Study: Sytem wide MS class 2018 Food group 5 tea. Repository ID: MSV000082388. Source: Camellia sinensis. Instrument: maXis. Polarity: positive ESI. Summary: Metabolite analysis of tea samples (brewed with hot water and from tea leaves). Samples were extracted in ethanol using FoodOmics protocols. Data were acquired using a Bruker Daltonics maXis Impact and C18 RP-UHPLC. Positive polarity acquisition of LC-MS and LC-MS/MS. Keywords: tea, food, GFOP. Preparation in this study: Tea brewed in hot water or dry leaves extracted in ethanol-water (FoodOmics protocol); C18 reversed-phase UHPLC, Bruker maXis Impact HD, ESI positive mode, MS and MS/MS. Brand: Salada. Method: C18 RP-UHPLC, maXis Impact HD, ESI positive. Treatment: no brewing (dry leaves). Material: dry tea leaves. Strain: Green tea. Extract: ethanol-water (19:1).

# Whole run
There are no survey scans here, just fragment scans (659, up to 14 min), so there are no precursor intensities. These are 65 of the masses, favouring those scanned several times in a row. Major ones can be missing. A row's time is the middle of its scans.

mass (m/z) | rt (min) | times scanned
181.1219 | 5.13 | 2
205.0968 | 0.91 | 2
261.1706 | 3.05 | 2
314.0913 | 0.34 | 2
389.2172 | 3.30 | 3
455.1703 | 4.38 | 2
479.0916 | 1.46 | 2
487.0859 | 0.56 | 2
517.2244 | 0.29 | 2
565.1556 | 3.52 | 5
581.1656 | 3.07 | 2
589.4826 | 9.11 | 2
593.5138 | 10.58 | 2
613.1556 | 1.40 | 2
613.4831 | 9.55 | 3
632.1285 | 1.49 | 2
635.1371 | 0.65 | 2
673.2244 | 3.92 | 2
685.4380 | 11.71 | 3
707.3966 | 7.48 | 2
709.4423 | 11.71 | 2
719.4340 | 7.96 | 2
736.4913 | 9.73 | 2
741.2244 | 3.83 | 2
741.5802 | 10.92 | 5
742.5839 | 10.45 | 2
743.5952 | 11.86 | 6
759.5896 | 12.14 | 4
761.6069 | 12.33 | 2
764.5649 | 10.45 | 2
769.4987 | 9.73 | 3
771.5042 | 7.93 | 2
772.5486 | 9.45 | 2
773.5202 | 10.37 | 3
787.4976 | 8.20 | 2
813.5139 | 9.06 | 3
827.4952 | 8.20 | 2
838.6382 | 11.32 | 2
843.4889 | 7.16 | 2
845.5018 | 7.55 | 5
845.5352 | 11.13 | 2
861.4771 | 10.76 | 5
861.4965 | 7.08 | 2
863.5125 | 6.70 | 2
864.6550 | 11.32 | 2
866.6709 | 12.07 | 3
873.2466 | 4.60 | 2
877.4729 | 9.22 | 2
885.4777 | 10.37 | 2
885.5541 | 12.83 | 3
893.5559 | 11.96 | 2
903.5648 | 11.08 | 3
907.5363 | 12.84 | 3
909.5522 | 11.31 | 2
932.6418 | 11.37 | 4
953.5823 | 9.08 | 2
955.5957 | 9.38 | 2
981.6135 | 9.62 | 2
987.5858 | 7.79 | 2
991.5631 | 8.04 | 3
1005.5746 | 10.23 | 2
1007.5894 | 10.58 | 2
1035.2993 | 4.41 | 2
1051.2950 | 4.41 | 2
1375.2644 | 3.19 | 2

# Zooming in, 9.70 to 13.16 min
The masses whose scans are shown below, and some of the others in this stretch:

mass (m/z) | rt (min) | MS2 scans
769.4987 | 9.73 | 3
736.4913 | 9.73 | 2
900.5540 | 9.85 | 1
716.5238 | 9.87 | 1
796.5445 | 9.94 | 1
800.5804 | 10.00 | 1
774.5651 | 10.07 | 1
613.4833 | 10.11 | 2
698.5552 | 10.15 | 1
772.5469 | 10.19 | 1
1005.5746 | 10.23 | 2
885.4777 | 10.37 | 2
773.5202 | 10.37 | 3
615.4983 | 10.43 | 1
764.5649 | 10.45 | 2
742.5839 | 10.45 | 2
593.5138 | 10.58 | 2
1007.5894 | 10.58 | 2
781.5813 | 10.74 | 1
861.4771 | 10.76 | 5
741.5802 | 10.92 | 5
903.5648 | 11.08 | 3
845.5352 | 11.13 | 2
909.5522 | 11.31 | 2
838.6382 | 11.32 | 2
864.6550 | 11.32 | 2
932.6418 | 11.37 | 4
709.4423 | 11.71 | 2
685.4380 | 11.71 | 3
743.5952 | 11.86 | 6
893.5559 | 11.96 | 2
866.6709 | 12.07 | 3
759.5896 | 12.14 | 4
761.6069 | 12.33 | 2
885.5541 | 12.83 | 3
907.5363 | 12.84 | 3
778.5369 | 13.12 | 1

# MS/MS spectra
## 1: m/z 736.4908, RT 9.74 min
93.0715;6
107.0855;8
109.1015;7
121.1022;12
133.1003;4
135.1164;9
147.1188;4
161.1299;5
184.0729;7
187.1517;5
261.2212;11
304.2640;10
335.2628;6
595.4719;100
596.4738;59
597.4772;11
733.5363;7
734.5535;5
The ion is C41H71NO8P+. Class: Glycerophospholipids.
Annotated peaks: 595.4719 C39H63O4+ | 304.2640 C20H34NO+ | 261.2212 C18H29O+ | 184.0729 C5H15NO4P+ | 135.1164 C10H15+ | 133.1003 C10H13+ | 109.1015 C8H13+ | 107.0855 C8H11+

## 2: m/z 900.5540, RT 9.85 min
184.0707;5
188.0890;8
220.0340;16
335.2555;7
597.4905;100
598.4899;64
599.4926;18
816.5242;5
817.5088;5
Likely formula C47H82NO13P ([M+H]+, ion C47H83NO13P+). Class: Glycerophospholipids.
Annotated peaks: 598.4899 C35H69NO4P+ | 335.2555 C21H35O3+

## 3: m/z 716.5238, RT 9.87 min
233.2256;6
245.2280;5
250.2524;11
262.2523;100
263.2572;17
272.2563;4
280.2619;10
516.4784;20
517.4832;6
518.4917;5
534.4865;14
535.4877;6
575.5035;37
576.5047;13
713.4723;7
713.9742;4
PE 34:2, C39H74NO8P, [M+H]+; phosphatidylethanolamine by its class-specific fragments. Only the total of carbons and double bonds is known.
Annotated peaks: 575.5035 C37H67O4+ | 534.4865 C34H64NO3+ | 518.4917 C34H64NO2+ | 516.4784 C34H62NO2+ | 280.2619 C18H34NO+ | 272.2563 C16H34NO2+ | 262.2523 C18H32N+ | 250.2524 C17H32N+ | 233.2256 C17H29+

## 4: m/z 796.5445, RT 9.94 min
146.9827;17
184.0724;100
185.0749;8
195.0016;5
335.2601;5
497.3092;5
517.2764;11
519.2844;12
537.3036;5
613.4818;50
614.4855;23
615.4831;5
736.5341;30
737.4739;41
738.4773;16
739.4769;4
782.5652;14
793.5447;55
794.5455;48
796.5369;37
Tentative composition C42H80NNaO9P+.
Annotated peaks: 796.5369 precursor | 737.4739 C39H71NaO9P+ | 195.0016 C3H9NaO6P+ | 146.9827 C4H4O4P+

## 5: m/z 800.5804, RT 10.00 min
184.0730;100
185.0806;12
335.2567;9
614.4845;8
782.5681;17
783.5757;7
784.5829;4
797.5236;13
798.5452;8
Likely the lipid PC 36:3;O (C44H82NO9P, [M+H]+).
Annotated peaks: 782.5681 C44H81NO8P+ | 614.4845 C35H69NO5P+ | 335.2567 C21H35O3+ | 185.0806 C9H13O4+ | 184.0730 C5H15NO4P+

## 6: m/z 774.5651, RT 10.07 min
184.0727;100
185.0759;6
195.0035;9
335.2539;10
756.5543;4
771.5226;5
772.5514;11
Likely formula C42H80NO9P ([M+H]+, ion C42H81NO9P+). Class: Glycerophospholipids.
Annotated peaks: 756.5543 C42H79NO8P+ | 195.0035 C5H8O6P+ | 184.0727 C5H15NO4P+

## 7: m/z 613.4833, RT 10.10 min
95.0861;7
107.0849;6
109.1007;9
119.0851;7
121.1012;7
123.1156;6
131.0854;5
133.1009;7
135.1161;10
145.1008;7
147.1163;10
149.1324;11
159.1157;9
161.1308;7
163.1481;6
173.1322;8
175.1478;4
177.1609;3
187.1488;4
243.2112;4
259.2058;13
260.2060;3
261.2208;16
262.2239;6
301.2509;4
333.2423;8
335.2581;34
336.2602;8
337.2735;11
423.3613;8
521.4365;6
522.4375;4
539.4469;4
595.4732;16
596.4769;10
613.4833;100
The ion is C39H65O5+. Class: Glycerolipids.
Annotated peaks: 613.4833 precursor | 596.4769 C39H64O4+• | 595.4732 C39H63O4+ | 539.4469 C36H59O3+ | 521.4365 C36H57O2+ | 423.3613 C30H47O+ | 337.2735 C21H37O3+ | 335.2581 C21H35O3+ | 333.2423 C21H33O3+ | 301.2509 C21H33O+ | 261.2208 C18H29O+ | 259.2058 C18H27O+ | 243.2112 C18H27+ | 187.1488 C14H19+ | 175.1478 C13H19+ | 173.1322 C13H17+ | 163.1481 C12H19+ | 161.1308 C12H17+ | 159.1157 C12H15+ | 149.1324 C11H17+ | 147.1163 C11H15+ | 145.1008 C11H13+ | 135.1161 C10H15+ | 133.1009 C10H13+ | 131.0854 C10H11+ | 123.1156 C9H15+ | 121.1012 C9H13+ | 119.0851 C9H11+ | 109.1007 C8H13+ | 107.0849 C8H11+ | 95.0861 C7H11+

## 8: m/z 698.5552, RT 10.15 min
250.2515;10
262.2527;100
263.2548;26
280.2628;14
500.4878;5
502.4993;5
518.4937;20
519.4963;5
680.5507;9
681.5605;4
Likely formula C40H75NO8 ([M+H]+, ion C40H76NO8+). Class: Sphingolipids.
Annotated peaks: 518.4937 C34H64NO2+ | 502.4993 C34H64NO+ | 280.2628 C18H34NO+ | 262.2527 C18H32N+ | 250.2515 C17H32N+

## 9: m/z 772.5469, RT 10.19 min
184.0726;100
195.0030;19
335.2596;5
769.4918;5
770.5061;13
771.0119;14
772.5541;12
[M+H]+ of PC 34:3;O, C42H78NO9P.
Annotated peaks: 772.5541 precursor | 184.0726 C5H15NO4P+

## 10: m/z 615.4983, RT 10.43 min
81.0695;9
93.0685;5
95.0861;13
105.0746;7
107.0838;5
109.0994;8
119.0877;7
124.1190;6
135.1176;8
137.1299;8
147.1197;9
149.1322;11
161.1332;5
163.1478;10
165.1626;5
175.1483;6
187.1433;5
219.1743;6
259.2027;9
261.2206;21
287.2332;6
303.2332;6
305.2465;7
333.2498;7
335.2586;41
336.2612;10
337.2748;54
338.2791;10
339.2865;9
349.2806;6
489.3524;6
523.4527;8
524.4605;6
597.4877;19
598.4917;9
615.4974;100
Likely formula C39H66O5 ([M+H]+, ion C39H67O5+). Class: Glycerolipids.
Annotated peaks: 615.4974 precursor | 597.4877 C39H65O4+ | 524.4605 C36H60O2+• | 523.4527 C36H59O2+ | 489.3524 C30H49O5+ | 339.2865 C21H39O3+ | 337.2748 C21H37O3+ | 335.2586 C21H35O3+ | 305.2465 C20H33O2+ | 261.2206 C18H29O+ | 219.1743 C15H23O+ | 175.1483 C13H19+ | 165.1626 C12H21+ | 163.1478 C12H19+ | 149.1322 C11H17+ | 95.0861 C7H11+ | 93.0685 C7H9+ | 81.0695 C6H9+

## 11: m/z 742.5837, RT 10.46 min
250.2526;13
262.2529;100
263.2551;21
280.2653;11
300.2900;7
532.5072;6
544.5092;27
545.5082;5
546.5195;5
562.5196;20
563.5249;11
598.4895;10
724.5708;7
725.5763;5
Likely formula C42H79NO9 ([M+H]+, ion C42H80NO9+). Class: Sphingolipids.
Annotated peaks: 724.5708 C42H78NO8+ | 598.4895 C39H66O4+• | 562.5196 C36H68NO3+ | 546.5195 C36H68NO2+ | 544.5092 C36H66NO2+ | 532.5072 C35H66NO2+ | 300.2900 C18H38NO2+ | 262.2529 C18H32N+ | 250.2526 C17H32N+

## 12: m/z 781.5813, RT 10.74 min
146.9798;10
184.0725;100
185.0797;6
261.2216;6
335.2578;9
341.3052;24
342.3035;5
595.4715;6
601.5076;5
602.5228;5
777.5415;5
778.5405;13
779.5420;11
Likely formula C44H81N2O7P ([M+H]+, ion C44H82N2O7P+).
Annotated peaks: 602.5228 C35H73NO4P+ | 261.2216 C18H29O+ | 185.0797 C9H13O4+ | 184.0725 C5H15NO4P+

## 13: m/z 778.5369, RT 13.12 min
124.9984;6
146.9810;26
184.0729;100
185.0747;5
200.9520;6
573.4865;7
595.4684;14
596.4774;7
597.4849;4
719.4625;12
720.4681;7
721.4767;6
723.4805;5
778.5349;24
[M+H]+ of PC 36:6, C44H76NO8P.
Annotated peaks: 778.5349 precursor | 721.4767 C41H70O8P+ | 719.4625 C41H68O8P+ | 573.4865 C37H65O4+ | 184.0729 C5H15NO4P+ | 124.9984 C2H6O4P+

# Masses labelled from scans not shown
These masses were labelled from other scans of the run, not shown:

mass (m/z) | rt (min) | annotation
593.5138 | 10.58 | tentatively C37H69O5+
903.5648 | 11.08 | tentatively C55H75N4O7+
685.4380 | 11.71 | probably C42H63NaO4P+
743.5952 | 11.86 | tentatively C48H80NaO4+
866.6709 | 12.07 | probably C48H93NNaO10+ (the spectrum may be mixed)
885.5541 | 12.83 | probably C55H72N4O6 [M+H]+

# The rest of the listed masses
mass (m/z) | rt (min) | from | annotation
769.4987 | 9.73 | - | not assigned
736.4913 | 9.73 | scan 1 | C41H71NO8P+
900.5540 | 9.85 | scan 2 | probably C47H82NO13P [M+H]+
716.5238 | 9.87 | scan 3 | PE 34:2, C39H74NO8P [M+H]+
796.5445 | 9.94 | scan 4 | tentatively C42H80NNaO9P+
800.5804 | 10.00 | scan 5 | likely PC 36:3;O, C44H82NO9P [M+H]+
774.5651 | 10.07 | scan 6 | probably C42H80NO9P [M+H]+
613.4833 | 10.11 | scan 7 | C39H65O5+
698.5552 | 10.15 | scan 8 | probably C40H75NO8 [M+H]+
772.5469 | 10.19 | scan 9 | PC 34:3;O, C42H78NO9P [M+H]+
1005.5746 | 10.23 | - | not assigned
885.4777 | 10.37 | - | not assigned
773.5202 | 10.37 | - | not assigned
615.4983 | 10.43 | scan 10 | probably C39H66O5 [M+H]+
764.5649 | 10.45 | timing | probably [M+Na]+ of the molecule that gives 742.5839 (C42H79NO9)
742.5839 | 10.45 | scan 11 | probably C42H79NO9 [M+H]+
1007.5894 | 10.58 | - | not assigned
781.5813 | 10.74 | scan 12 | probably C44H81N2O7P [M+H]+
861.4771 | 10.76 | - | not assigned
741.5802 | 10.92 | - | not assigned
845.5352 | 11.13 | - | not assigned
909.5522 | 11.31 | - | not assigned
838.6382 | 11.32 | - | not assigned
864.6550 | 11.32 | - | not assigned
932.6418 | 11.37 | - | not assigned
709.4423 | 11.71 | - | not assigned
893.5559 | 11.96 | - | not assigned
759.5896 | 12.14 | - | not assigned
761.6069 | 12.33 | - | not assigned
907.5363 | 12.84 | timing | probably [M+Na]+ of the molecule that gives 885.5541 (C55H72N4O6)
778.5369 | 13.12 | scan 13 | PC 36:6, C44H76NO8P [M+H]+

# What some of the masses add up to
- At 10.45 min, 2 masses probably come from one molecule, C42H79NO9: 742.5839 [M+H]+ and 764.5649 [M+Na]+.
- At 12.83 min, 2 masses probably come from one molecule, C55H72N4O6: 885.5541 [M+H]+ and 907.5363 [M+Na]+.